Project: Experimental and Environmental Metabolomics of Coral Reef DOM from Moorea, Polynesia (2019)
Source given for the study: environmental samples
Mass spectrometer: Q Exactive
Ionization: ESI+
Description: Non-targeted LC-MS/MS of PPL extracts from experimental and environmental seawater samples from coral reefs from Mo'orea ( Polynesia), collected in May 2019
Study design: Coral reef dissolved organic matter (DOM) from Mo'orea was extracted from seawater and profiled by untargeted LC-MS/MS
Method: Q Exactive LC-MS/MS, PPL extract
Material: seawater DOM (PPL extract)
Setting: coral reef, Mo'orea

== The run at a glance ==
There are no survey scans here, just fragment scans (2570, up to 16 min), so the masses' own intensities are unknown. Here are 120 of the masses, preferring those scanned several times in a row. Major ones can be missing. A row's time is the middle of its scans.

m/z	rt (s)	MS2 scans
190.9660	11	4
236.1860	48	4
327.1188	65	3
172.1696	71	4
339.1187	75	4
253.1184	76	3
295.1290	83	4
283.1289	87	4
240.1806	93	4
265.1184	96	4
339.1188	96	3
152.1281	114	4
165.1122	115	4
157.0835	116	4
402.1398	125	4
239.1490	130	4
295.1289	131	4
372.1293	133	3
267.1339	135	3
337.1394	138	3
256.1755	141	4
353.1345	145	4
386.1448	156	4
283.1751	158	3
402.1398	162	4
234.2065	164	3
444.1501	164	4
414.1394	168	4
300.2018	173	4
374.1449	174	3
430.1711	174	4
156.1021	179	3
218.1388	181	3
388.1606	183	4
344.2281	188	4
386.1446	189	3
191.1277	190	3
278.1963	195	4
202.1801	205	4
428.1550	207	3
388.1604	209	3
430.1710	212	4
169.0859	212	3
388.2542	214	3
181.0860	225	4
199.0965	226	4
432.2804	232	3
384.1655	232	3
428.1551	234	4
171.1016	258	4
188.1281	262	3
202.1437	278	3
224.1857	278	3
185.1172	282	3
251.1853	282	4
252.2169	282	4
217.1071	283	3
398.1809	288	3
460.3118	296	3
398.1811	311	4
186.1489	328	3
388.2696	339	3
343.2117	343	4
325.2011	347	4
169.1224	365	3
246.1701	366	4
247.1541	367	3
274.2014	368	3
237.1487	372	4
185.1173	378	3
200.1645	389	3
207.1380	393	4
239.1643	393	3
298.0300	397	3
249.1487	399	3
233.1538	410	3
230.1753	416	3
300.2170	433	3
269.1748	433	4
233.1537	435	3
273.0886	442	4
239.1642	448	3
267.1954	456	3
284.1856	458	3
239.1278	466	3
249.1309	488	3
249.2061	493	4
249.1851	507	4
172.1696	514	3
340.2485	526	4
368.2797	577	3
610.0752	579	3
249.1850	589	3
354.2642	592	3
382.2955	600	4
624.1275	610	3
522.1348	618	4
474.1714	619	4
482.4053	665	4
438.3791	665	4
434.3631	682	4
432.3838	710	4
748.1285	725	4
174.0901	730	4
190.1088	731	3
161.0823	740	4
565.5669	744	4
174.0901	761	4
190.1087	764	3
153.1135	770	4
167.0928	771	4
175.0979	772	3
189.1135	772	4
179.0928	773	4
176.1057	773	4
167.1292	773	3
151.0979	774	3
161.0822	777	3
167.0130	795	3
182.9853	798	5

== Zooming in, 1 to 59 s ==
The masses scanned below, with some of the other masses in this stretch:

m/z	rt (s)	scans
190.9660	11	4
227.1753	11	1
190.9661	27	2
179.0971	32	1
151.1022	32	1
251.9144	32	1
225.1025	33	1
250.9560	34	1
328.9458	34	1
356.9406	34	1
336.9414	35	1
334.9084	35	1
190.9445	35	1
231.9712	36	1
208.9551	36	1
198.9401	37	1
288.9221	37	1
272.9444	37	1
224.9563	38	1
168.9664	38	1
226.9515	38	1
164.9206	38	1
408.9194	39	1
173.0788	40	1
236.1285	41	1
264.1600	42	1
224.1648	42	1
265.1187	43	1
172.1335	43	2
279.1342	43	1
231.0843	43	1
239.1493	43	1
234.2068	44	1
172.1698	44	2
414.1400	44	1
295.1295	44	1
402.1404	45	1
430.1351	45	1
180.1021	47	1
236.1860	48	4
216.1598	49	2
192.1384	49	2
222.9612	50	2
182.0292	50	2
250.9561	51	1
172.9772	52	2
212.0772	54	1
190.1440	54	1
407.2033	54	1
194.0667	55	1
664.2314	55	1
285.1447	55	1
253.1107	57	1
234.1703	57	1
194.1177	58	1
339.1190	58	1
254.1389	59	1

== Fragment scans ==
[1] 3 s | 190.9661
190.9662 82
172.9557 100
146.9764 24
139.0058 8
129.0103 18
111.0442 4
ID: Ion C7H5Cl2O2+, likely [M+H]+ of C7H4Cl2O2; structure open. Class: Benzene and substituted derivatives.
Peak assignments: 146.9764 = C6H5Cl2+ (loss of CO2); 172.9557 = C7H3Cl2O+ (loss of H2O); 190.9662 = C7H5Cl2O2+ (precursor)
Ranked candidates for C7H4Cl2O2 [M+H]+: 2,4-Dichlorobenzoic acid, O=C(O)c1ccc(Cl)cc1Cl: 30%; 2,6-dichlorobenzoic acid, O=C(O)c1c(Cl)cccc1Cl: 10%; 2,5-dichlorobenzoic acid, O=C(O)c1cc(Cl)ccc1Cl: 9%; 3,4-dichlorobenzoic acid, O=C(O)c1ccc(Cl)c(Cl)c1: 5%; 2,3-dichlorobenzoic acid, O=C(O)c1cccc(Cl)c1Cl: 5%; not listed: 41%

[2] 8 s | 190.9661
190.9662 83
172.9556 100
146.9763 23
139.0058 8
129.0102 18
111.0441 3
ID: Ion C7H5Cl2O2+, likely [M+H]+ of C7H4Cl2O2; structure open. Class: Benzene and substituted derivatives.
Peak assignments: 146.9763 = C6H5Cl2+ (loss of CO2); 172.9556 = C7H3Cl2O+ (loss of H2O); 190.9662 = C7H5Cl2O2+ (precursor)
Ranked candidates for C7H4Cl2O2 [M+H]+: 2,4-Dichlorobenzoic acid, O=C(O)c1ccc(Cl)cc1Cl: 30%; 2,6-dichlorobenzoic acid, O=C(O)c1c(Cl)cccc1Cl: 10%; 2,5-dichlorobenzoic acid, O=C(O)c1cc(Cl)ccc1Cl: 9%; 3,4-dichlorobenzoic acid, O=C(O)c1ccc(Cl)c(Cl)c1: 5%; 2,3-dichlorobenzoic acid, O=C(O)c1cccc(Cl)c1Cl: 5%; not listed: 41%

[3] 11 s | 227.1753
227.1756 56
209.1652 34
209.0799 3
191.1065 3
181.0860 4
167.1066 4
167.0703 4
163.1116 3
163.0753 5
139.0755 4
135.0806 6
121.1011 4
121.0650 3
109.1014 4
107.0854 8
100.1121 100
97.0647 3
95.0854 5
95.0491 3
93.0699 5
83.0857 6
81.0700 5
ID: Composition C12H23N2O2+; not identified further.
Peak assignments: 81.0700 = C6H9+; 83.0857 = C6H11+; 93.0699 = C7H9+; 95.0854 = C7H11+; 100.1121 = C6H14N+; 107.0854 = C8H11+; 135.0806 = C9H11O+; 209.1652 = C12H21N2O+ (loss of H2O); 227.1756 = C12H23N2O2+ (precursor)

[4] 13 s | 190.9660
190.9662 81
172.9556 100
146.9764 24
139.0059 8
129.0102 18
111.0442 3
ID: Ion C7H5Cl2O2+, likely [M+H]+ of C7H4Cl2O2; structure open. Class: Benzene and substituted derivatives.
Peak assignments: 146.9764 = C6H5Cl2+ (loss of CO2); 172.9556 = C7H3Cl2O+ (loss of H2O); 190.9662 = C7H5Cl2O2+ (precursor)
Ranked candidates for C7H4Cl2O2 [M+H]+: 2,4-Dichlorobenzoic acid, O=C(O)c1ccc(Cl)cc1Cl: 30%; 2,6-dichlorobenzoic acid, O=C(O)c1c(Cl)cccc1Cl: 10%; 2,5-dichlorobenzoic acid, O=C(O)c1cc(Cl)ccc1Cl: 9%; 3,4-dichlorobenzoic acid, O=C(O)c1ccc(Cl)c(Cl)c1: 5%; 2,3-dichlorobenzoic acid, O=C(O)c1cccc(Cl)c1Cl: 5%; not listed: 41%

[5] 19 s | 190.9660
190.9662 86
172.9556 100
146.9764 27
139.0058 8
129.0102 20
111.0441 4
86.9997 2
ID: Ion C7H5Cl2O2+, likely [M+H]+ of C7H4Cl2O2; structure open. Class: Benzene and substituted derivatives.
Peak assignments: 146.9764 = C6H5Cl2+ (loss of CO2); 172.9556 = C7H3Cl2O+ (loss of H2O); 190.9662 = C7H5Cl2O2+ (precursor)
Ranked candidates for C7H4Cl2O2 [M+H]+: 2,4-Dichlorobenzoic acid, O=C(O)c1ccc(Cl)cc1Cl: 30%; 2,6-dichlorobenzoic acid, O=C(O)c1c(Cl)cccc1Cl: 10%; 2,5-dichlorobenzoic acid, O=C(O)c1cc(Cl)ccc1Cl: 9%; 3,4-dichlorobenzoic acid, O=C(O)c1ccc(Cl)c(Cl)c1: 5%; 2,3-dichlorobenzoic acid, O=C(O)c1cccc(Cl)c1Cl: 5%; not listed: 41%

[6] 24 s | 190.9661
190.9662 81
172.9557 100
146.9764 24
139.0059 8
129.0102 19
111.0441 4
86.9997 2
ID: Ion C7H5Cl2O2+, likely [M+H]+ of C7H4Cl2O2; structure open. Class: Benzene and substituted derivatives.
Peak assignments: 146.9764 = C6H5Cl2+ (loss of CO2); 172.9557 = C7H3Cl2O+ (loss of H2O); 190.9662 = C7H5Cl2O2+ (precursor)
Ranked candidates for C7H4Cl2O2 [M+H]+: 2,4-Dichlorobenzoic acid, O=C(O)c1ccc(Cl)cc1Cl: 30%; 2,6-dichlorobenzoic acid, O=C(O)c1c(Cl)cccc1Cl: 10%; 2,5-dichlorobenzoic acid, O=C(O)c1cc(Cl)ccc1Cl: 9%; 3,4-dichlorobenzoic acid, O=C(O)c1ccc(Cl)c(Cl)c1: 5%; 2,3-dichlorobenzoic acid, O=C(O)c1cccc(Cl)c1Cl: 5%; not listed: 41%

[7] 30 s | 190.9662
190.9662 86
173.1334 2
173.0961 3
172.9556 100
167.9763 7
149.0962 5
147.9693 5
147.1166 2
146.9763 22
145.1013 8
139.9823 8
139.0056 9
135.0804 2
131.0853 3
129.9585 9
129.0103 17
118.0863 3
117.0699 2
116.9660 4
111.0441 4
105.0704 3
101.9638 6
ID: Ion C7H5Cl2O2+, likely [M+H]+ of C7H4Cl2O2; structure open. Class: Benzene and substituted derivatives.
Peak assignments: 146.9763 = C6H5Cl2+ (loss of CO2); 172.9556 = C7H3Cl2O+ (loss of H2O); 190.9662 = C7H5Cl2O2+ (precursor)
Ranked candidates for C7H4Cl2O2 [M+H]+: 2,4-Dichlorobenzoic acid, O=C(O)c1ccc(Cl)cc1Cl: 29%; 2,6-dichlorobenzoic acid, O=C(O)c1c(Cl)cccc1Cl: 10%; 2,5-dichlorobenzoic acid, O=C(O)c1cc(Cl)ccc1Cl: 9%; 3,4-dichlorobenzoic acid, O=C(O)c1ccc(Cl)c(Cl)c1: 5%; 2,3-dichlorobenzoic acid, O=C(O)c1cccc(Cl)c1Cl: 5%; not listed: 42%

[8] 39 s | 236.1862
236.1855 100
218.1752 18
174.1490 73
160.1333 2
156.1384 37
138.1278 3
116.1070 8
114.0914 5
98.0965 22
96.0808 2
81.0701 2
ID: Ion C11H26NO4+, likely [M+H]+ of C11H25NO4; structure open.
Peak assignments: 98.0965 = C6H12N+; 114.0914 = C6H12NO+; 116.1070 = C6H14NO+; 138.1278 = C9H16N+; 156.1384 = C9H18NO+; 174.1490 = C9H20NO2+ (loss of C2H6O2); 218.1752 = C11H24NO3+ (loss of H2O); 236.1855 = C11H26NO4+ (precursor)
Ranked candidates for C11H25NO4 [M+H]+: CC(O)CN(CC(C)O)CC(C)OCCO: 38%; not listed: 62%

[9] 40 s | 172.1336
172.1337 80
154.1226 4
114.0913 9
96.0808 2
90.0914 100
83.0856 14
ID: Composition C9H18NO2+; not identified further.
Peak assignments: 83.0856 = C6H11+ (loss of C3H7NO2); 90.0914 = C4H12NO+ (loss of C5H6O); 114.0913 = C6H12NO+ (loss of C3H6O); 154.1226 = C9H16NO+ (loss of H2O); 172.1337 = C9H18NO2+ (precursor)

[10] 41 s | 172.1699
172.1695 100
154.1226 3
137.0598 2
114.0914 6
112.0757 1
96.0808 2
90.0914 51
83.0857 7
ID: Ion C10H22NO+, likely [M+H]+ of C10H21NO; structure open.
Peak assignments: 83.0857 = C6H11+ (loss of C4H11NO); 90.0914 = C4H12NO+ (loss of C6H10); 114.0914 = C6H12NO+ (loss of C4H10); 172.1695 = C10H22NO+ (precursor)

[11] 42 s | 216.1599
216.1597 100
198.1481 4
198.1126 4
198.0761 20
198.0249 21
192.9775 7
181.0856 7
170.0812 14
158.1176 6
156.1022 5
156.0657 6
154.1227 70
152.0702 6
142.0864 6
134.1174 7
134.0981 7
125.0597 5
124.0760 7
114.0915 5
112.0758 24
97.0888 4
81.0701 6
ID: Composition C11H22NO3+; not identified further.
Peak assignments: 81.0701 = C6H9+; 112.0758 = C6H10NO+; 114.0915 = C6H12NO+; 134.1174 = C6H16NO2+ (loss of C5H6O); 142.0864 = C7H12NO2+ (loss of C4H10O); 154.1227 = C9H16NO+ (loss of C2H6O2); 156.1022 = C8H14NO2+ (loss of C3H8O); 158.1176 = C8H16NO2+ (loss of C3H6O); 198.1481 = C11H20NO2+ (loss of H2O); 216.1597 = C11H22NO3+ (precursor)

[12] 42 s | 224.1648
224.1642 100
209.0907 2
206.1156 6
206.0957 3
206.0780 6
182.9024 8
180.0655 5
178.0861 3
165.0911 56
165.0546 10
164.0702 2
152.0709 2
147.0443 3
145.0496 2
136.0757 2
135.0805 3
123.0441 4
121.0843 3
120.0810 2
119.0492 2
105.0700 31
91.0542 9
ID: Composition C13H22NO2+; not identified further.
Peak assignments: 91.0542 = C7H7+; 105.0700 = C8H9+; 119.0492 = C8H7O+; 123.0441 = C7H7O2+; 135.0805 = C9H11O+ (loss of C4H11NO); 152.0709 = C8H10NO2+ (loss of C5H12); 165.0911 = C10H13O2+ (loss of C3H9N); 224.1642 = C13H22NO2+ (precursor)

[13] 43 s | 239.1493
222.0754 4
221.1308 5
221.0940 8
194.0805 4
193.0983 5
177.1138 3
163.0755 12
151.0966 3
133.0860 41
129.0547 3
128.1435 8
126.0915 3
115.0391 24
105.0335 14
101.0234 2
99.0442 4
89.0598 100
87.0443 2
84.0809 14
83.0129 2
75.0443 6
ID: Small ions: 133.0860 C6H13O3+, 128.1435 C8H18N+, 89.0598 C4H9O2+, 84.0809 C5H10N+, 75.0443 C3H7O2+. No formula scored well. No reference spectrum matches.

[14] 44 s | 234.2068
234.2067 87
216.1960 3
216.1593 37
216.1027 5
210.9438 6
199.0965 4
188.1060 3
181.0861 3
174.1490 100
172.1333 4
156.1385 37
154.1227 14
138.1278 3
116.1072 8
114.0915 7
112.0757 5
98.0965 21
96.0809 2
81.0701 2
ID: Ion C12H28NO3+, likely [M+H]+ of C12H27NO3; structure open.
Peak assignments: 98.0965 = C6H12N+; 112.0757 = C6H10NO+; 114.0915 = C6H12NO+; 116.1072 = C6H14NO+; 154.1227 = C9H16NO+; 156.1385 = C9H18NO+; 172.1333 = C9H18NO2+; 174.1490 = C9H20NO2+ (loss of C3H8O); 234.2067 = C12H28NO3+ (precursor)

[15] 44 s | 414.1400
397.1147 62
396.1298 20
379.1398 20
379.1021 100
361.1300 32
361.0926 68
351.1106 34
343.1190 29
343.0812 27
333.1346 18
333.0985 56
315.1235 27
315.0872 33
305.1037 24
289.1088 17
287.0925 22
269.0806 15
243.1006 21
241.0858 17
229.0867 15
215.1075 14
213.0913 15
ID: Composition C18H24NO10+; not identified further.
Peak assignments: 213.0913 = C14H13O2+; 215.1075 = C14H15O2+; 229.0867 = C14H13O3+; 241.0858 = C15H13O3+; 269.0806 = C16H13O4+; 287.0925 = C16H15O5+; 315.0872 = C17H15O6+; 343.0812 = C18H15O7+; 361.0926 = C18H17O8+ (loss of 2 H2O + NH3); 379.1021 = C18H19O9+ (loss of H2O + NH3); 396.1298 = C18H22NO9+ (loss of H2O)

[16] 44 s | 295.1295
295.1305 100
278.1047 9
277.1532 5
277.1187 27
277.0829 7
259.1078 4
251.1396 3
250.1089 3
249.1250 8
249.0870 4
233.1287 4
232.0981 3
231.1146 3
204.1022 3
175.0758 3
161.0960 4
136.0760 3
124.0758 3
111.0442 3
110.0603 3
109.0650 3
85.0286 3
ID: Composition C14H19N2O5+; not identified further.
Peak assignments: 85.0286 = C4H5O2+; 109.0650 = C7H9O+; 110.0603 = C6H8NO+; 111.0442 = C6H7O2+; 124.0758 = C7H10NO+; 136.0760 = C8H10NO+; 161.0960 = C11H13O+; 175.0758 = C11H11O2+; 204.1022 = C12H14NO2+ (loss of C2H5NO3); 233.1287 = C13H17N2O2+ (loss of CH2O3); 249.0870 = C12H13N2O4+ (loss of C2H6O); 251.1396 = C13H19N2O3+ (loss of CO2); 259.1078 = C14H15N2O3+ (loss of 2 H2O); 277.1187 = C14H17N2O4+ (loss of H2O); 295.1305 = C14H19N2O5+ (precursor)

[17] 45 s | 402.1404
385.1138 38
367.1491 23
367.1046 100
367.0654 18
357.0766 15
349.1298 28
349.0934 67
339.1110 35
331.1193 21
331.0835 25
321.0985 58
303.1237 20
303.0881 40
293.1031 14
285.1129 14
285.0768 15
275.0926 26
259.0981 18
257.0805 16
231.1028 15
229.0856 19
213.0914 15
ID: Ion C17H24NO10+, likely [M+NH4]+ of C17H20O10; structure open.

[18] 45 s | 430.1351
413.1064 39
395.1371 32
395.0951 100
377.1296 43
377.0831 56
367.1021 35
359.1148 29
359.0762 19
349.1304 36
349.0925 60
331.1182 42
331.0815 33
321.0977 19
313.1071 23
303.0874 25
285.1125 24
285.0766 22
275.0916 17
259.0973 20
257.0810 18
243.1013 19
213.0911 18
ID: Ion C18H24NO11+, likely [M+NH4]+ of C18H20O11; structure open.
Peak assignments: 213.0911 = C14H13O2+; 243.1013 = C15H15O3+; 257.0810 = C15H13O4+; 259.0973 = C15H15O4+; 275.0916 = C15H15O5+; 285.0766 = C16H13O5+; 285.1125 = C17H17O4+; 303.0874 = C16H15O6+; 321.0977 = C16H17O7+; 331.0815 = C17H15O7+; 349.0925 = C17H17O8+; 359.0762 = C18H15O8+; 367.1021 = C17H19O9+ (loss of CH5NO2)

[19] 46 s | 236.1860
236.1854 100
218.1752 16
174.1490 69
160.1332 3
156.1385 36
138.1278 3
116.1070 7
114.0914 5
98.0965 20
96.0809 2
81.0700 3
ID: Ion C11H26NO4+, likely [M+H]+ of C11H25NO4; structure open.
Peak assignments: 98.0965 = C6H12N+; 114.0914 = C6H12NO+; 116.1070 = C6H14NO+; 138.1278 = C9H16N+; 156.1385 = C9H18NO+; 174.1490 = C9H20NO2+ (loss of C2H6O2); 218.1752 = C11H24NO3+ (loss of H2O); 236.1854 = C11H26NO4+ (precursor)
Ranked candidates for C11H25NO4 [M+H]+: CC(O)CN(CC(C)O)CC(C)OCCO: 38%; not listed: 62%

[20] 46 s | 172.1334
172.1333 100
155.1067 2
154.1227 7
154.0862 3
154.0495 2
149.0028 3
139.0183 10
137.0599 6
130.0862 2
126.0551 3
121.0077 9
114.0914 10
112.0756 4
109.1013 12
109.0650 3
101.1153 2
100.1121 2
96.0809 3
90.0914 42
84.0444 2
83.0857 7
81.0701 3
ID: Composition C9H18NO2+; not identified further.
Peak assignments: 81.0701 = C6H9+ (loss of C3H9NO2); 83.0857 = C6H11+ (loss of C3H7NO2); 84.0444 = C4H6NO+ (loss of C5H12O); 90.0914 = C4H12NO+ (loss of C5H6O); 96.0809 = C6H10N+ (loss of C3H8O2); 100.1121 = C6H14N+ (loss of C3H4O2); 109.0650 = C7H9O+; 109.1013 = C8H13+ (loss of CH5NO2); 112.0756 = C6H10NO+ (loss of C3H8O); 114.0914 = C6H12NO+ (loss of C3H6O); 130.0862 = C6H12NO2+ (loss of C3H6); 154.1227 = C9H16NO+ (loss of H2O); 155.1067 = C9H15O2+ (loss of NH3); 172.1333 = C9H18NO2+ (precursor)

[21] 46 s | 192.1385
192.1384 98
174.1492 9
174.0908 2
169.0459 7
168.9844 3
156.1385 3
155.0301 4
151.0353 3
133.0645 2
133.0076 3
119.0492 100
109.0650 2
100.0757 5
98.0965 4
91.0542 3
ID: Composition C12H18NO+; not identified further. Class: Benzene and substituted derivatives.
Peak assignments: 100.0757 = C5H10NO+ (loss of C7H8); 119.0492 = C8H7O+ (loss of C4H11N); 192.1384 = C12H18NO+ (precursor)

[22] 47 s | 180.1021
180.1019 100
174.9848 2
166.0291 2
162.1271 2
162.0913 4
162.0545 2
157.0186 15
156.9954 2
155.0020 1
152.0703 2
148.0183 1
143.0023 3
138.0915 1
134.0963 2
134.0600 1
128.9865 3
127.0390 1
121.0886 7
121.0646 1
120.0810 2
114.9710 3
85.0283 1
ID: Ion C10H14NO2+, likely [M+H]+ of C10H13NO2; structure open.

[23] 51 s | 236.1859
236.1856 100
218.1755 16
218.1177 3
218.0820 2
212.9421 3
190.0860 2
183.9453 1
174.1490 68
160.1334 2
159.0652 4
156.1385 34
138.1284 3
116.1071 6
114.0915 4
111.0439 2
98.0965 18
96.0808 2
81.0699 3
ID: Ion C11H26NO4+, likely [M+H]+ of C11H25NO4; structure open.
Peak assignments: 81.0699 = C6H9+; 98.0965 = C6H12N+; 114.0915 = C6H12NO+; 116.1071 = C6H14NO+; 138.1284 = C9H16N+; 156.1385 = C9H18NO+; 174.1490 = C9H20NO2+ (loss of C2H6O2); 218.1755 = C11H24NO3+ (loss of H2O); 236.1856 = C11H26NO4+ (precursor)
Ranked candidates for C11H25NO4 [M+H]+: CC(O)CN(CC(C)O)CC(C)OCCO: 38%; not listed: 62%

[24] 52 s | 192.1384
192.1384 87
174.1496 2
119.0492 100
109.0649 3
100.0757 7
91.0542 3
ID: Composition C12H18NO+; not identified further. Class: Benzene and substituted derivatives.
Peak assignments: 100.0757 = C5H10NO+ (loss of C7H8); 119.0492 = C8H7O+ (loss of C4H11N); 192.1384 = C12H18NO+ (precursor)

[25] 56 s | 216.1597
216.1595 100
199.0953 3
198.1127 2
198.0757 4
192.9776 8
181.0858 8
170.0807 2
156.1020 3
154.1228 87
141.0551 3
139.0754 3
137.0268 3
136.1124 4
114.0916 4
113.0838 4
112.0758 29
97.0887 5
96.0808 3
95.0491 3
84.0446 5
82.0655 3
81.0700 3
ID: Composition C11H22NO3+; not identified further.
Peak assignments: 84.0446 = C4H6NO+; 112.0758 = C6H10NO+; 114.0916 = C6H12NO+; 136.1124 = C9H14N+; 154.1228 = C9H16NO+ (loss of C2H6O2); 216.1595 = C11H22NO3+ (precursor)

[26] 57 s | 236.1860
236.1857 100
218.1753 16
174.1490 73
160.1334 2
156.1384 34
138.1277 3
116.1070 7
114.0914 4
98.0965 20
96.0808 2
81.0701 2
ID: Ion C11H26NO4+, likely [M+H]+ of C11H25NO4; structure open.
Peak assignments: 98.0965 = C6H12N+; 114.0914 = C6H12NO+; 116.1070 = C6H14NO+; 138.1277 = C9H16N+; 156.1384 = C9H18NO+; 174.1490 = C9H20NO2+ (loss of C2H6O2); 218.1753 = C11H24NO3+ (loss of H2O); 236.1857 = C11H26NO4+ (precursor)
Ranked candidates for C11H25NO4 [M+H]+: CC(O)CN(CC(C)O)CC(C)OCCO: 38%; not listed: 62%

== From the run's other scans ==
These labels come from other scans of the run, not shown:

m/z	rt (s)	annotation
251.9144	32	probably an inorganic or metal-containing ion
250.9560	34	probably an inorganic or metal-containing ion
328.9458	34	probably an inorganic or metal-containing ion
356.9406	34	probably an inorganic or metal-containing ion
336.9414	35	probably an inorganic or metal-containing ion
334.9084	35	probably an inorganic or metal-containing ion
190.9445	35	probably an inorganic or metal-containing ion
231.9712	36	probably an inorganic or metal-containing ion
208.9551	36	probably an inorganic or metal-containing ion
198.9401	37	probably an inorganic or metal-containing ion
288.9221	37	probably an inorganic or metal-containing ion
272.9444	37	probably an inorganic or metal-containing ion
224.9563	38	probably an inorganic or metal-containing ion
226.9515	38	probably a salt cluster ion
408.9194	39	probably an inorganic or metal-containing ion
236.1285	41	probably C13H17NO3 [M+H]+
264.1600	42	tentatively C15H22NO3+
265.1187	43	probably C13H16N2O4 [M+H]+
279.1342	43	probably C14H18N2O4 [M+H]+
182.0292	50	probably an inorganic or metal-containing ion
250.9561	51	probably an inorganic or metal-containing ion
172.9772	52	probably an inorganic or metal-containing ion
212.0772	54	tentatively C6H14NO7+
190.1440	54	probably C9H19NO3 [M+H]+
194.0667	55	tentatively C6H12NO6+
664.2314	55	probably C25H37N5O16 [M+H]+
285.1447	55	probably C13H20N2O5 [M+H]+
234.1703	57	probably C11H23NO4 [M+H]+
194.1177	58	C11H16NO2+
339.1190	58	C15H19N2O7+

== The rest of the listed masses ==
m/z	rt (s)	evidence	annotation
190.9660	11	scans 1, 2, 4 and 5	probably C7H4Cl2O2 [M+H]+
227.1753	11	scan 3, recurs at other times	C12H23N2O2+ (perhaps background, or a peak's tail)
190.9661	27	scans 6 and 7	probably C7H4Cl2O2 [M+H]+
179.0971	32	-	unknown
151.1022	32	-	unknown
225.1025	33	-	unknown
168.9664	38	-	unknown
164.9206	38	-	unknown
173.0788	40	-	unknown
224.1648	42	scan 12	C13H22NO2+
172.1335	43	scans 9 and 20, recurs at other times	C9H18NO2+ (perhaps background, or a peak's tail)
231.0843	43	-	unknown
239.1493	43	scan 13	unknown
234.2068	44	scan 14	probably C12H27NO3 [M+H]+
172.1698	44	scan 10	probably C10H21NO [M+H]+
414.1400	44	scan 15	C18H24NO10+
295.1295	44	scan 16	C14H19N2O5+
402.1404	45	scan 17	probably C17H20O10 [M+NH4]+
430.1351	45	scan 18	probably C18H20O11 [M+NH4]+
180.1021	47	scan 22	probably C10H13NO2 [M+H]+
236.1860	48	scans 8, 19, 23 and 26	probably C11H25NO4 [M+H]+
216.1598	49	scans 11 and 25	C11H22NO3+
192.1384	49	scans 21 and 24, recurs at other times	C12H18NO+ (perhaps background, or a peak's tail)
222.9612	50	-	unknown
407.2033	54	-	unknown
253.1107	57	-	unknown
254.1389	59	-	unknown